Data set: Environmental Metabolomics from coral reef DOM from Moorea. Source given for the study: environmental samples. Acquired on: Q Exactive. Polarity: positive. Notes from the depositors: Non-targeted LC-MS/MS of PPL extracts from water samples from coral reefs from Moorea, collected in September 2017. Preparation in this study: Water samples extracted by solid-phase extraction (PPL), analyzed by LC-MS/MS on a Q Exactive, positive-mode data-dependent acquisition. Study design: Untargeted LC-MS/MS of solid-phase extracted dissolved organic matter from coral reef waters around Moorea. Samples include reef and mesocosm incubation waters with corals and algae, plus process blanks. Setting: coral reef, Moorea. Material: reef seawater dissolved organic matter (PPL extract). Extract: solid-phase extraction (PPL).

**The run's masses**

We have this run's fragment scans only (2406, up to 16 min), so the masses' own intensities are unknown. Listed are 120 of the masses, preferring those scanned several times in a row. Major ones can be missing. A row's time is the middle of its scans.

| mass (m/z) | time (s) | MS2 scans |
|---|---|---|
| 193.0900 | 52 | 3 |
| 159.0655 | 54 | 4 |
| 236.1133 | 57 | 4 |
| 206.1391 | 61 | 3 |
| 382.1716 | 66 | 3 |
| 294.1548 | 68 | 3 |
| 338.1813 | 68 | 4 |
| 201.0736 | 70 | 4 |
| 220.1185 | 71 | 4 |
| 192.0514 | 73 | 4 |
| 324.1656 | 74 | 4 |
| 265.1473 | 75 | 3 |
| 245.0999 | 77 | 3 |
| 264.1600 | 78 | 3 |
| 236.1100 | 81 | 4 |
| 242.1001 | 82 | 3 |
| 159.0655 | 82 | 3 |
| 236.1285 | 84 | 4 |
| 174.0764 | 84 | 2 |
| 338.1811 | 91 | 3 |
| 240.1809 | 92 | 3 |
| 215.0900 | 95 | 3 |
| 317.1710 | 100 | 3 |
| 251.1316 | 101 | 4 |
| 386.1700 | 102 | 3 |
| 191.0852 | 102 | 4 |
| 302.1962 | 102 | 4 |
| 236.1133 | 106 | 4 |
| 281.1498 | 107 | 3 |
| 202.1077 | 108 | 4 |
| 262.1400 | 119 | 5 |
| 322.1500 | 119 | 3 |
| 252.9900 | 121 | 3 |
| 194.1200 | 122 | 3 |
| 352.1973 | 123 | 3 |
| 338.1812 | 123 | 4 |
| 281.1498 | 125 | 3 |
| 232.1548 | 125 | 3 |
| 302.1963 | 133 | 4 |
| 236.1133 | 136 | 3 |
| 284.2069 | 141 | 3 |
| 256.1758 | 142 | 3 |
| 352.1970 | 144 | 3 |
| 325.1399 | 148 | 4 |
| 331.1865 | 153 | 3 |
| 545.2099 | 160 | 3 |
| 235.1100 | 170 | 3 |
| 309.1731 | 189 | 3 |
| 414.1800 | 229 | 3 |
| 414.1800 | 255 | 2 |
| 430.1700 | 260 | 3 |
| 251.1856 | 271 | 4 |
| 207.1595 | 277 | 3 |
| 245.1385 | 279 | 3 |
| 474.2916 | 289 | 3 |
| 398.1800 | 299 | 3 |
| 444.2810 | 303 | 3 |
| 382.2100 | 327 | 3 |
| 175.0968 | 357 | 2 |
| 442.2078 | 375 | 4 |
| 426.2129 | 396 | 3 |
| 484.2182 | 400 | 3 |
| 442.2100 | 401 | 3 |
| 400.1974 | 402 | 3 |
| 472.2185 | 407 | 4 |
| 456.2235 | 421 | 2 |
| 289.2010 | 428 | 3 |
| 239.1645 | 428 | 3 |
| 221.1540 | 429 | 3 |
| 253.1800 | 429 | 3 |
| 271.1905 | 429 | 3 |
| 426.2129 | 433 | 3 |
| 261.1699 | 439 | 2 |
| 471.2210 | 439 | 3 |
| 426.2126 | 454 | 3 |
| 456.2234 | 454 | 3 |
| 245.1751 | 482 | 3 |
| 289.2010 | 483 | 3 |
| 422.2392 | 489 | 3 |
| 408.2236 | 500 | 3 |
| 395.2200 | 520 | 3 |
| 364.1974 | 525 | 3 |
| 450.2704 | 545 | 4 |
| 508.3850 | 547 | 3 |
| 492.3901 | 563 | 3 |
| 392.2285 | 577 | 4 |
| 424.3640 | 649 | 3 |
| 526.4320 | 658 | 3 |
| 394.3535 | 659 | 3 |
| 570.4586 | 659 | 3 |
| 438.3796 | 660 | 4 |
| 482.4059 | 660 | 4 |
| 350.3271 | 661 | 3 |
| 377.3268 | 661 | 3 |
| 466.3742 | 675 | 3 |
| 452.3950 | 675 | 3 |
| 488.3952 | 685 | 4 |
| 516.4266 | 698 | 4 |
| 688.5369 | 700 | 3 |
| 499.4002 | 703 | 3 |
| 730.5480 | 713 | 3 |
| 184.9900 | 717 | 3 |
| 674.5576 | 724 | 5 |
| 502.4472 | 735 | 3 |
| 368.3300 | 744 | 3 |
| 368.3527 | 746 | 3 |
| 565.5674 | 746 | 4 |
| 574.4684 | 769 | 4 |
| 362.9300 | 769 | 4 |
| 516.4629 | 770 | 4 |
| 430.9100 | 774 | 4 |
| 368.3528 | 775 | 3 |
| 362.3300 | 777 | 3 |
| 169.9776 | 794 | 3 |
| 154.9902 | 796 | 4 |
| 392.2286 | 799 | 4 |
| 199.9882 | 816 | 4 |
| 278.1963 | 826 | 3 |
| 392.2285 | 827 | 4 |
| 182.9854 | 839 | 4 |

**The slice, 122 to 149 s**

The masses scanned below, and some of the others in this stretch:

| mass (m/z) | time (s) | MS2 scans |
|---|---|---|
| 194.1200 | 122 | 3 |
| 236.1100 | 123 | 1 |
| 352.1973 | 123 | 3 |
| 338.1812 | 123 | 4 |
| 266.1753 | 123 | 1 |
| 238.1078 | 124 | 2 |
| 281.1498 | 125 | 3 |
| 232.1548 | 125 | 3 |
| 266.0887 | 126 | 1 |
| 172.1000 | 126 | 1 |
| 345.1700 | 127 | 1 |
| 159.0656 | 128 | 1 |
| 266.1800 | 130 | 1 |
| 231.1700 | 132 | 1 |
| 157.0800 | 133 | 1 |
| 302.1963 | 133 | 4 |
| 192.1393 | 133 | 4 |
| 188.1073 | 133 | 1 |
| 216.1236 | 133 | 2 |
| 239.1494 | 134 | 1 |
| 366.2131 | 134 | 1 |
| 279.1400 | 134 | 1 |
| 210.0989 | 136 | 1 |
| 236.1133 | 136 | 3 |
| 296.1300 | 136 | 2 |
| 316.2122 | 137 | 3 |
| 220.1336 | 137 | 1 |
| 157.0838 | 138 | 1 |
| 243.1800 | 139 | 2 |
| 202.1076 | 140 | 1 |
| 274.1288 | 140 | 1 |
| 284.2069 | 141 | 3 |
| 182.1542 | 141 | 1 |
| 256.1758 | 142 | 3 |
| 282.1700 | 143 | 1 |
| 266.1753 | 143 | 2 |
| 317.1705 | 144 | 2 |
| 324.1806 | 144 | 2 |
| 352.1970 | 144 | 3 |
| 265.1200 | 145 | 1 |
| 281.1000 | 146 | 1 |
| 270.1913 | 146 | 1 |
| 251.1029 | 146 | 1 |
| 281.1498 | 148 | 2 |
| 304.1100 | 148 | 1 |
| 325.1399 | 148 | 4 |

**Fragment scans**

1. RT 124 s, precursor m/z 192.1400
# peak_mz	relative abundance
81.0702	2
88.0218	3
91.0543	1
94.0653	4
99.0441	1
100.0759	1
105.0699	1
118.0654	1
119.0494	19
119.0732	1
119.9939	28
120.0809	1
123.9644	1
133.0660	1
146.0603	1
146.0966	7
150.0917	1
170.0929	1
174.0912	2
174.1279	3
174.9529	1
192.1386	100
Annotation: Best ion formula, uncertain: C12H18NO+.

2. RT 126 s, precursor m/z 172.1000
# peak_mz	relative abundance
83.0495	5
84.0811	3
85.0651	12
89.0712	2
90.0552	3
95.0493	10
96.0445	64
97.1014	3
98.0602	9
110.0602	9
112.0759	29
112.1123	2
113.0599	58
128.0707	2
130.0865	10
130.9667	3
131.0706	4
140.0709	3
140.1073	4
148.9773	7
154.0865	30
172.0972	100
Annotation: Likely formula C8H13NO3 ([M+H]+, ion C8H14NO3+).
Peak assignments:
  83.0495 = C5H7O+ (C3H7NO2 lost)
  84.0811 = C5H10N+ (C3H4O3 lost)
  85.0651 = C5H9O+ (C3H5NO2 lost)
  90.0552 = C3H8NO2+ (C5H6O lost)
  95.0493 = C6H7O+ (C2H7NO2 lost)
  96.0445 = C5H6NO+ (C3H8O2 lost)
  98.0602 = C5H8NO+ (C3H6O2 lost)
  110.0602 = C6H8NO+ (C2H6O2 lost)
  112.0759 = C6H10NO+ (C2H4O2 lost)
  113.0599 = C6H9O2+ (C2H5NO lost)
  130.0865 = C6H12NO2+ (C2H2O lost)
  131.0706 = C6H11O3+ (C2H3N lost)
  140.0709 = C7H10NO2+ (CH4O lost)
  154.0865 = C8H12NO2+ (H2O lost)
  172.0972 = C8H14NO3+ (precursor)

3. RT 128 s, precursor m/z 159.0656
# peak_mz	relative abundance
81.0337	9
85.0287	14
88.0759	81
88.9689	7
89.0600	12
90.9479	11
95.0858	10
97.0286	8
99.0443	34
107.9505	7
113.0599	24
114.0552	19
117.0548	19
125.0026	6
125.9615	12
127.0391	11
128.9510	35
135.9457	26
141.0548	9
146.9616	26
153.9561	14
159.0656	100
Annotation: The ion is C7H11O4+. May be an in-source fragment.

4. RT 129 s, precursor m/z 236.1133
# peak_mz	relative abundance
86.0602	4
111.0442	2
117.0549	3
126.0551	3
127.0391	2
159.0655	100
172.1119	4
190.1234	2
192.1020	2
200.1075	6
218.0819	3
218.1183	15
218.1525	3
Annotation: Likely triacetin, CC(=O)OCC(COC(C)=O)OC(C)=O (C9H14O6, [M+NH4]+).
Peak assignments:
  159.0655 = C7H11O4+ (C2H7NO2 lost)
Ranked candidates for C9H14O6 [M+NH4]+:
  triacetin, CC(=O)OCC(COC(C)=O)OC(C)=O, p=0.81
  1,1-diacetyloxypropan-2-yl acetate, CC(=O)OC(C)C(OC(C)=O)OC(C)=O, p=0.04
  other, p=0.15

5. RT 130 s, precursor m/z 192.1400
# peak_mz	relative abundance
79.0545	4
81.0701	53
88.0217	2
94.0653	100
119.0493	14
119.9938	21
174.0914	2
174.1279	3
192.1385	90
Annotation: Likely formula C12H17NO ([M+H]+, ion C12H18NO+).
Peak assignments:
  81.0701 = C6H9+
  94.0653 = C6H8N+ (C6H10O lost)
  119.0493 = C8H7O+ (C4H11N lost)
  192.1385 = C12H18NO+ (precursor)

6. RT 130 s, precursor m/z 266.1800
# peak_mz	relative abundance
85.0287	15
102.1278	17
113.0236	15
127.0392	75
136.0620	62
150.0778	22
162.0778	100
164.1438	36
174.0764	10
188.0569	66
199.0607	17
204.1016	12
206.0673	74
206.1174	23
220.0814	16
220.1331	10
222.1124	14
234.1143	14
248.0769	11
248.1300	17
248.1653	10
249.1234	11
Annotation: By mass alone: 102.1278 C6H16N+. Formula: undetermined. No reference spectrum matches.

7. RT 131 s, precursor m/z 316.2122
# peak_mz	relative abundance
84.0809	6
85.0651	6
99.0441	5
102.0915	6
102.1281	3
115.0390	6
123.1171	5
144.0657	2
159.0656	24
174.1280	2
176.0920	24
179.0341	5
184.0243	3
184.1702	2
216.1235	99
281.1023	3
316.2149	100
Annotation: Tentative formulas, best first: C16H30NO5+, score 0.82. The first would be C16H29NO5 as [M+H]+. If C16H30NO5+: assigned product ions: 216.1235 C10H18NO4+, 176.0920 C7H14NO4+, 159.0656 C7H11O4+, 123.1171 C9H15+, 115.0390 C5H7O3+, 102.0915 C5H12NO+, 99.0441 C5H7O2+, 85.0651 C5H9O+, 84.0809 C5H10N+. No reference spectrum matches.

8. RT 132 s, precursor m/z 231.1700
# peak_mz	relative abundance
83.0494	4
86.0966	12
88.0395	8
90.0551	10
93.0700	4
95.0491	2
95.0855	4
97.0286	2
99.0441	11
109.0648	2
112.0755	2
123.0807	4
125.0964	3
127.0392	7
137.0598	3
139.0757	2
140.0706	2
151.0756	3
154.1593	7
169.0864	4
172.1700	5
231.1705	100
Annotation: Best ion formula, uncertain: C11H23N2O3+.
Peak assignments:
  83.0494 = C5H7O+
  86.0966 = C5H12N+
  88.0395 = C3H6NO2+
  90.0551 = C3H8NO2+
  93.0700 = C7H9+
  95.0491 = C6H7O+
  95.0855 = C7H11+
  97.0286 = C5H5O2+
  99.0441 = C5H7O2+
  109.0648 = C7H9O+
  112.0755 = C6H10NO+
  123.0807 = C8H11O+
  125.0964 = C8H13O+
  127.0392 = C6H7O3+
  139.0757 = C8H11O2+
  154.1593 = C10H20N+ (CH3NO3 lost)
  172.1700 = C10H22NO+ (CHNO2 lost)
  231.1705 = C11H23N2O3+ (precursor)

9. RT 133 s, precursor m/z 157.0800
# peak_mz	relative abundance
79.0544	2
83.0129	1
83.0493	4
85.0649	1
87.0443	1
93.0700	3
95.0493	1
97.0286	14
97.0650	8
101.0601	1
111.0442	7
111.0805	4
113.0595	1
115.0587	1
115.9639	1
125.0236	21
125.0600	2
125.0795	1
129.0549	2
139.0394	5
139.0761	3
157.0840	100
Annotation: By mass alone: 93.0700 C7H9+, 79.0544 C6H7+. Formula: undetermined. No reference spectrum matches.

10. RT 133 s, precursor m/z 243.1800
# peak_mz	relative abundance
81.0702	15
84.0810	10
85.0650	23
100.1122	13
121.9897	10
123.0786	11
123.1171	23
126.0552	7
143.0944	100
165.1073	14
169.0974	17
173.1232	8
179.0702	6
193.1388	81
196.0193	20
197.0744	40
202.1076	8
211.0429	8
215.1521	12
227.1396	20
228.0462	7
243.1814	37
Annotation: By mass alone: 169.0974 C8H13N2O2+, 126.0552 C6H8NO2+, 100.1122 C6H14N+, 84.0810 C5H10N+, 81.0702 C6H9+. Formula: undetermined. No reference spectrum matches.

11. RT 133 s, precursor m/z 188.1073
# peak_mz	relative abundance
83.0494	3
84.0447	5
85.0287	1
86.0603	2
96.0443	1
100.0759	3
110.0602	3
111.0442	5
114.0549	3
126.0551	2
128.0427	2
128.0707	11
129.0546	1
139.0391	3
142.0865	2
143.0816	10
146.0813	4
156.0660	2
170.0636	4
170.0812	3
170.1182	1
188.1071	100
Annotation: Best ion formula, uncertain: C12H14NO+.

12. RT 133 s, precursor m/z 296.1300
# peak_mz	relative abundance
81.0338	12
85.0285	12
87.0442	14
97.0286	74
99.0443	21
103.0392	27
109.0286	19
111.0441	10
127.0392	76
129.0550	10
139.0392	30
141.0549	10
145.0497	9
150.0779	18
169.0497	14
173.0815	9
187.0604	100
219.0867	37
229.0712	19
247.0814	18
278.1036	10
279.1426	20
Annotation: By mass alone: 150.0779 C6H8N5+, 141.0549 C7H9O3+, 139.0392 C7H7O3+, 129.0550 C6H9O3+, 127.0392 C6H7O3+, 111.0441 C6H7O2+, 109.0286 C6H5O2+, 103.0392 C4H7O3+, 99.0443 C5H7O2+, 97.0286 C5H5O2+, 87.0442 C4H7O2+, 85.0285 C4H5O2+, 81.0338 C5H5O+. Formula: undetermined. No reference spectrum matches.

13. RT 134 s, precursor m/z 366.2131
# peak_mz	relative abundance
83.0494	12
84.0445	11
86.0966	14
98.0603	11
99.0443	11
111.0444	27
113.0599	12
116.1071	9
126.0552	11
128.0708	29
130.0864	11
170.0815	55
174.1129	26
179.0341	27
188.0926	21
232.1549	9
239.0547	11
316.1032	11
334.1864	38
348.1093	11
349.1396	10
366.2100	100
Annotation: Precursor loses CH4O to 334.1864. Tentative formulas, best first: C16H32NO8+, score 0.72. If C16H32NO8+: assigned ions: 334.1864 C15H28NO7+, 232.1549 C11H22NO4+, 188.0926 C8H14NO4+, 179.0341 C9H7O4+, 174.1129 C8H16NO3+, 170.0815 C8H12NO3+, 113.0599 C6H9O2+, 111.0444 C6H7O2+, 99.0443 C5H7O2+, 83.0494 C5H7O+. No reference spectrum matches.

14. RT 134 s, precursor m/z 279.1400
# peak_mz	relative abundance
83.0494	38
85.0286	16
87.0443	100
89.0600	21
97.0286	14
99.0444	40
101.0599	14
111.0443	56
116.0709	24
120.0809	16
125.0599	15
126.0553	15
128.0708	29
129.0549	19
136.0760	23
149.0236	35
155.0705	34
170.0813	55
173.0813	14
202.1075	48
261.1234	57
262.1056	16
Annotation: By mass alone: 125.0599 C7H9O2+, 111.0443 C6H7O2+, 101.0599 C5H9O2+, 99.0444 C5H7O2+, 97.0286 C5H5O2+, 89.0600 C4H9O2+, 87.0443 C4H7O2+, 85.0286 C4H5O2+, 83.0494 C5H7O+. Commonly read as 89.0600 (polyethylene glycol unit), though other structures fit. Formula: undetermined. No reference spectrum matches.

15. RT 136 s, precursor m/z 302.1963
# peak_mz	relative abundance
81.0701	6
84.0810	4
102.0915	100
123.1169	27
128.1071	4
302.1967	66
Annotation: Tentatively CC1(C)CC(OC(=O)CCC(=O)O)CC(C)(C)N1CCO (C15H27NO5, [M+H]+).
Peak assignments:
  81.0701 = C6H9+
  84.0810 = C5H10N+
  102.0915 = C5H12NO+
  123.1169 = C9H15+
  302.1967 = C15H28NO5+ (precursor)
Ranked candidates for C15H27NO5 [M+H]+:
  CC1(C)CC(OC(=O)CCC(=O)O)CC(C)(C)N1CCO, p=0.51
  CC1(C)CC(O)CC(C)(C)N1CCOC(=O)CCC(=O)O, p=0.05
  CCON1C(C)(C)CC(OC(=O)CCC(=O)O)CC1(C)C, p=0.04
  CC(O)N1C(C)(C)CC(OC(=O)CCC(=O)O)CC1(C)C, p=0.03
  other, p=0.37

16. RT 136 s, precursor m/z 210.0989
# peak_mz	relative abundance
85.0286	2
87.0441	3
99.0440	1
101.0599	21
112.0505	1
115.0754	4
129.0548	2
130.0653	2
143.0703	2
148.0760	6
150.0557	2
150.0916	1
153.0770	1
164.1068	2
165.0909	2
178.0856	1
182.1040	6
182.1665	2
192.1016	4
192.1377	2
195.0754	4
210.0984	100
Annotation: Likely formula C8H11N5O2 ([M+H]+, ion C8H12N5O2+).
Peak assignments:
  85.0286 = C4H5O2+
  87.0441 = C4H7O2+
  99.0440 = C5H7O2+
  101.0599 = C5H9O2+
  112.0505 = C4H6N3O+ (C4H6N2O lost)
  153.0770 = C6H9N4O+ (C2H3NO lost)
  182.1040 = C7H12N5O+ (CO lost)
  195.0754 = C7H9N5O2+•
  210.0984 = C8H12N5O2+ (precursor)
Ranked candidates for C8H11N5O2 [M+H]+:
  8-hydroxy-6-imino-1,3,9-trimethylpurin-2-one, Cn1c(=N)c2nc(O)n(C)c2n(C)c1=O, p=0.14
  other, p=0.86

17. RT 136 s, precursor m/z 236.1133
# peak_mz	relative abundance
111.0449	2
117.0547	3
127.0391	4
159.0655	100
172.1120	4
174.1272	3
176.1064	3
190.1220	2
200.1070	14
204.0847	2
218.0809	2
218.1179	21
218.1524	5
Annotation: Likely triacetin, CC(=O)OCC(COC(C)=O)OC(C)=O (C9H14O6, [M+NH4]+).
Peak assignments:
  159.0655 = C7H11O4+ (C2H7NO2 lost)
Ranked candidates for C9H14O6 [M+NH4]+:
  triacetin, CC(=O)OCC(COC(C)=O)OC(C)=O, p=0.81
  1,1-diacetyloxypropan-2-yl acetate, CC(=O)OC(C)C(OC(C)=O)OC(C)=O, p=0.04
  other, p=0.15

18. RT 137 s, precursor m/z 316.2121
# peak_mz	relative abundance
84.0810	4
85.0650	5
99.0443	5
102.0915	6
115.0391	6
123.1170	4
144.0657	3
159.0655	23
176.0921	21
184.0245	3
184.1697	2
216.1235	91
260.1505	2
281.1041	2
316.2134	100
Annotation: Tentatively COC(=O)CCC(=O)OCCN1C(C)(C)CC(O)CC1(C)C (C16H29NO5, [M+H]+).
Peak assignments:
  84.0810 = C5H10N+
  85.0650 = C5H9O+
  99.0443 = C5H7O2+
  102.0915 = C5H12NO+
  115.0391 = C5H7O3+
  159.0655 = C7H11O4+
  176.0921 = C7H14NO4+
  216.1235 = C10H18NO4+
  316.2134 = C16H30NO5+ (precursor)
Ranked candidates for C16H29NO5 [M+H]+:
  COC(=O)CCC(=O)OCCN1C(C)(C)CC(O)CC1(C)C, p=0.66
  C=C(CC(=O)OC)OOCCN1C(C)(C)CC(O)CC1(C)C, p=0.06
  COC(=O)CCC(=O)OCCN1C(C)(C)CCC(O)C1(C)C, p=0.03
  other, p=0.25

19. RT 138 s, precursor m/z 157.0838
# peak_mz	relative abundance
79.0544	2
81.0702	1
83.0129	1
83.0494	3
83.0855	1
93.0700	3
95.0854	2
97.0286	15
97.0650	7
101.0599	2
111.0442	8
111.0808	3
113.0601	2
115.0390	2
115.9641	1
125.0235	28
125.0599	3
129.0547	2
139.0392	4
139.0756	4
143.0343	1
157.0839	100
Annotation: By mass alone: 113.0601 C6H9O2+, 111.0442 C6H7O2+, 101.0599 C5H9O2+, 97.0286 C5H5O2+, 83.0494 C5H7O+. Formula: undetermined. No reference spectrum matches.

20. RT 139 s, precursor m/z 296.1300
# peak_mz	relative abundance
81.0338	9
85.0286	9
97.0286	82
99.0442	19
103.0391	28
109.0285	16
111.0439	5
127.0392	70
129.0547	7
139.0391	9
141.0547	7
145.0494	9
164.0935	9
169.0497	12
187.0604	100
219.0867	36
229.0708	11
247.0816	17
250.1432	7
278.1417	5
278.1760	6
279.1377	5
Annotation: By mass alone: 164.0935 C7H10N5+, 141.0547 C7H9O3+, 139.0391 C7H7O3+, 129.0547 C6H9O3+, 127.0392 C6H7O3+, 109.0285 C6H5O2+, 103.0391 C4H7O3+, 99.0442 C5H7O2+, 97.0286 C5H5O2+, 85.0286 C4H5O2+, 81.0338 C5H5O+. Formula: undetermined. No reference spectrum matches.

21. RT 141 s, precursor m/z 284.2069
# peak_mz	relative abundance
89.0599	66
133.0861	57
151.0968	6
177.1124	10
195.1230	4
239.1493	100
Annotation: Tentatively 3,6,9,12,15-Pentaoxaheptadecan-1-ol, CCOCCOCCOCCOCCOCCO (C12H26O6, [M+NH4]+).
Peak assignments:
  89.0599 = C4H9O2+
  133.0861 = C6H13O3+
  151.0968 = C6H15O4+
  195.1230 = C8H19O5+ (C4H11NO lost)
  239.1493 = C10H23O6+ (C2H7N lost)
Ranked candidates for C12H26O6 [M+NH4]+:
  3,6,9,12,15-Pentaoxaheptadecan-1-ol, CCOCCOCCOCCOCCOCCO, p=0.55
  other, p=0.45

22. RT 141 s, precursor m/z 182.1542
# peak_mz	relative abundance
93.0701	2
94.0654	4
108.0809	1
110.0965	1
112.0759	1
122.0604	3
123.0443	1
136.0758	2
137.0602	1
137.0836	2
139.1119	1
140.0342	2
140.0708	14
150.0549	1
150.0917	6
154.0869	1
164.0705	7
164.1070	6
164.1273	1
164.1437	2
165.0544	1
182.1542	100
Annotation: Likely formula C11H19NO ([M+H]+, ion C11H20NO+).

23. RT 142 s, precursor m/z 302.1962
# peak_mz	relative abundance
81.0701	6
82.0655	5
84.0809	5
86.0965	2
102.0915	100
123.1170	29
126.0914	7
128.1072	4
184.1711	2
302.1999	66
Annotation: Tentative formulas, best first: C15H28NO5+, score 0.84. The first would be C15H27NO5 as [M+H]+. If C15H28NO5+: assigned ions: 128.1072 C7H14NO+, 126.0914 C7H12NO+, 123.1170 C9H15+, 102.0915 C5H12NO+, 84.0809 C5H10N+, 82.0655 C5H8N+, 81.0701 C6H9+. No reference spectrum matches.

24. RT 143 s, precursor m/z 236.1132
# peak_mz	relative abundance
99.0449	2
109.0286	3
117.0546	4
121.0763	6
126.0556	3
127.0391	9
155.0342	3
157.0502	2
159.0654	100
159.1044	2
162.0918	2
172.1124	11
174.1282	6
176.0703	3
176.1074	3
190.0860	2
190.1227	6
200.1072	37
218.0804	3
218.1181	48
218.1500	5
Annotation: Likely triacetin, CC(=O)OCC(COC(C)=O)OC(C)=O (C9H14O6, [M+NH4]+).
Peak assignments:
  117.0546 = C5H9O3+
  127.0391 = C6H7O3+
  159.0654 = C7H11O4+ (C2H7NO2 lost)
Ranked candidates for C9H14O6 [M+NH4]+:
  triacetin, CC(=O)OCC(COC(C)=O)OC(C)=O, p=0.78
  1,1-diacetyloxypropan-2-yl acetate, CC(=O)OC(C)C(OC(C)=O)OC(C)=O, p=0.04
  other, p=0.18

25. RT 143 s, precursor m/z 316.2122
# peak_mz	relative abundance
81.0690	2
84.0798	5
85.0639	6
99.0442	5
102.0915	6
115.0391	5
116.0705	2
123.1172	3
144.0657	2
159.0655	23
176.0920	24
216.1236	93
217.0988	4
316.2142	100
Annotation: Tentatively COC(=O)CCC(=O)OCCN1C(C)(C)CC(O)CC1(C)C (C16H29NO5, [M+H]+).
Peak assignments:
  99.0442 = C5H7O2+
  102.0915 = C5H12NO+
  115.0391 = C5H7O3+
  159.0655 = C7H11O4+
  176.0920 = C7H14NO4+
  216.1236 = C10H18NO4+
  316.2142 = C16H30NO5+ (precursor)
Ranked candidates for C16H29NO5 [M+H]+:
  COC(=O)CCC(=O)OCCN1C(C)(C)CC(O)CC1(C)C, p=0.66
  C=C(CC(=O)OC)OOCCN1C(C)(C)CC(O)CC1(C)C, p=0.06
  COC(=O)CCC(=O)OCCN1C(C)(C)CCC(O)C1(C)C, p=0.03
  other, p=0.25

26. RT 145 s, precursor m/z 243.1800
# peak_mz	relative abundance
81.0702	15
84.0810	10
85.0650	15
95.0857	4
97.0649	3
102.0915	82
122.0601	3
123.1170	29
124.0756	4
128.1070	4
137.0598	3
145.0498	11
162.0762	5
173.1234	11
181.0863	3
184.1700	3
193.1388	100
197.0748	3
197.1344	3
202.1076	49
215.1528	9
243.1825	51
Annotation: By mass alone: 102.0915 C5H12NO+, 84.0810 C5H10N+, 81.0702 C6H9+. Formula: undetermined. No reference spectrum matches.

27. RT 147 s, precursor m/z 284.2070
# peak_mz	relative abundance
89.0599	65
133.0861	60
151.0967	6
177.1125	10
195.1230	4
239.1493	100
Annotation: Tentatively 3,6,9,12,15-Pentaoxaheptadecan-1-ol, CCOCCOCCOCCOCCOCCO (C12H26O6, [M+NH4]+).
Peak assignments:
  89.0599 = C4H9O2+
  133.0861 = C6H13O3+
  151.0967 = C6H15O4+
  195.1230 = C8H19O5+ (C4H11NO lost)
  239.1493 = C10H23O6+ (C2H7N lost)
Ranked candidates for C12H26O6 [M+NH4]+:
  3,6,9,12,15-Pentaoxaheptadecan-1-ol, CCOCCOCCOCCOCCOCCO, p=0.55
  other, p=0.45

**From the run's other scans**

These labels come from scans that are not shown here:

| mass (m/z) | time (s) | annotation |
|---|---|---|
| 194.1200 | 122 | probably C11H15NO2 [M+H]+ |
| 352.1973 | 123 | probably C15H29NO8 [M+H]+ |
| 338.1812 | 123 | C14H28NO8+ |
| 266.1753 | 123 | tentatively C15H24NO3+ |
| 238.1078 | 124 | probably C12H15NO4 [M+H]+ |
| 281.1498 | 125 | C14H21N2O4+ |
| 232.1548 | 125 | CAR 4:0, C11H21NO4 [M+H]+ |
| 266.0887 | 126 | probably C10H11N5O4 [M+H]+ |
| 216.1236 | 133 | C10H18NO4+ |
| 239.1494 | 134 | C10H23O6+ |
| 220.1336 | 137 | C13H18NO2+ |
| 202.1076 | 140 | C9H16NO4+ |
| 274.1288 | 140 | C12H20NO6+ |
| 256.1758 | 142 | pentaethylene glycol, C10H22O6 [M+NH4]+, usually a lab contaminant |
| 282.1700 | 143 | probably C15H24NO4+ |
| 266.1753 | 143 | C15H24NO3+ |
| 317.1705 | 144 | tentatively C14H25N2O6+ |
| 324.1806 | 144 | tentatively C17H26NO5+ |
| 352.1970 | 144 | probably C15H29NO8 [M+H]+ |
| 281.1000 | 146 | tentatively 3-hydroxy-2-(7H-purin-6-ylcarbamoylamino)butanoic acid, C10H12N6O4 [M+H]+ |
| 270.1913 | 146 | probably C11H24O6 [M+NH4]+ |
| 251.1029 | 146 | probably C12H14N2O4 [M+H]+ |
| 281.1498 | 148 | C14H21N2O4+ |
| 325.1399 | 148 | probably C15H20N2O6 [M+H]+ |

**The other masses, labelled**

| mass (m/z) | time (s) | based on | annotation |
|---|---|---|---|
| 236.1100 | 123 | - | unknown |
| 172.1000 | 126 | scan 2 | probably C8H13NO3 [M+H]+ |
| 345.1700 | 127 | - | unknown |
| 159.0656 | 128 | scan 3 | probably C7H11O4+ |
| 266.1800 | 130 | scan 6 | unknown |
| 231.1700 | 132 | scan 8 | tentatively C11H23N2O3+ |
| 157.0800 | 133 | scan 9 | unknown |
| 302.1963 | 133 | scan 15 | tentatively CC1(C)CC(OC(=O)CCC(=O)O)CC(C)(C)N1CCO, C15H27NO5 [M+H]+, usually a lab contaminant |
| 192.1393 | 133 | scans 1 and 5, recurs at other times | probably C12H17NO [M+H]+ (perhaps background, or a peak's tail) |
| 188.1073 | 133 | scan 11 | tentatively C12H14NO+ |
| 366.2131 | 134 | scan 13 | unknown |
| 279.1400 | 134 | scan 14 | unknown |
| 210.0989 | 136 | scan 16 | probably C8H11N5O2 [M+H]+ |
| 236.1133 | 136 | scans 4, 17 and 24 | likely triacetin, C9H14O6 [M+NH4]+ |
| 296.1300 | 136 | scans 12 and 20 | unknown |
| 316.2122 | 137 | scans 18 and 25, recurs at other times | tentatively COC(=O)CCC(=O)OCCN1C(C)(C)CC(O)CC1(C)C, C16H29NO5 [M+H]+, usually a lab contaminant (perhaps background, or a peak's tail) |
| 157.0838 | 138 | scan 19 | unknown |
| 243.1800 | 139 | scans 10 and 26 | unknown |
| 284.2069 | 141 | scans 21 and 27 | tentatively 3,6,9,12,15-Pentaoxaheptadecan-1-ol, C12H26O6 [M+NH4]+, usually a lab contaminant |
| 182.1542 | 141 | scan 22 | probably C11H19NO [M+H]+ |
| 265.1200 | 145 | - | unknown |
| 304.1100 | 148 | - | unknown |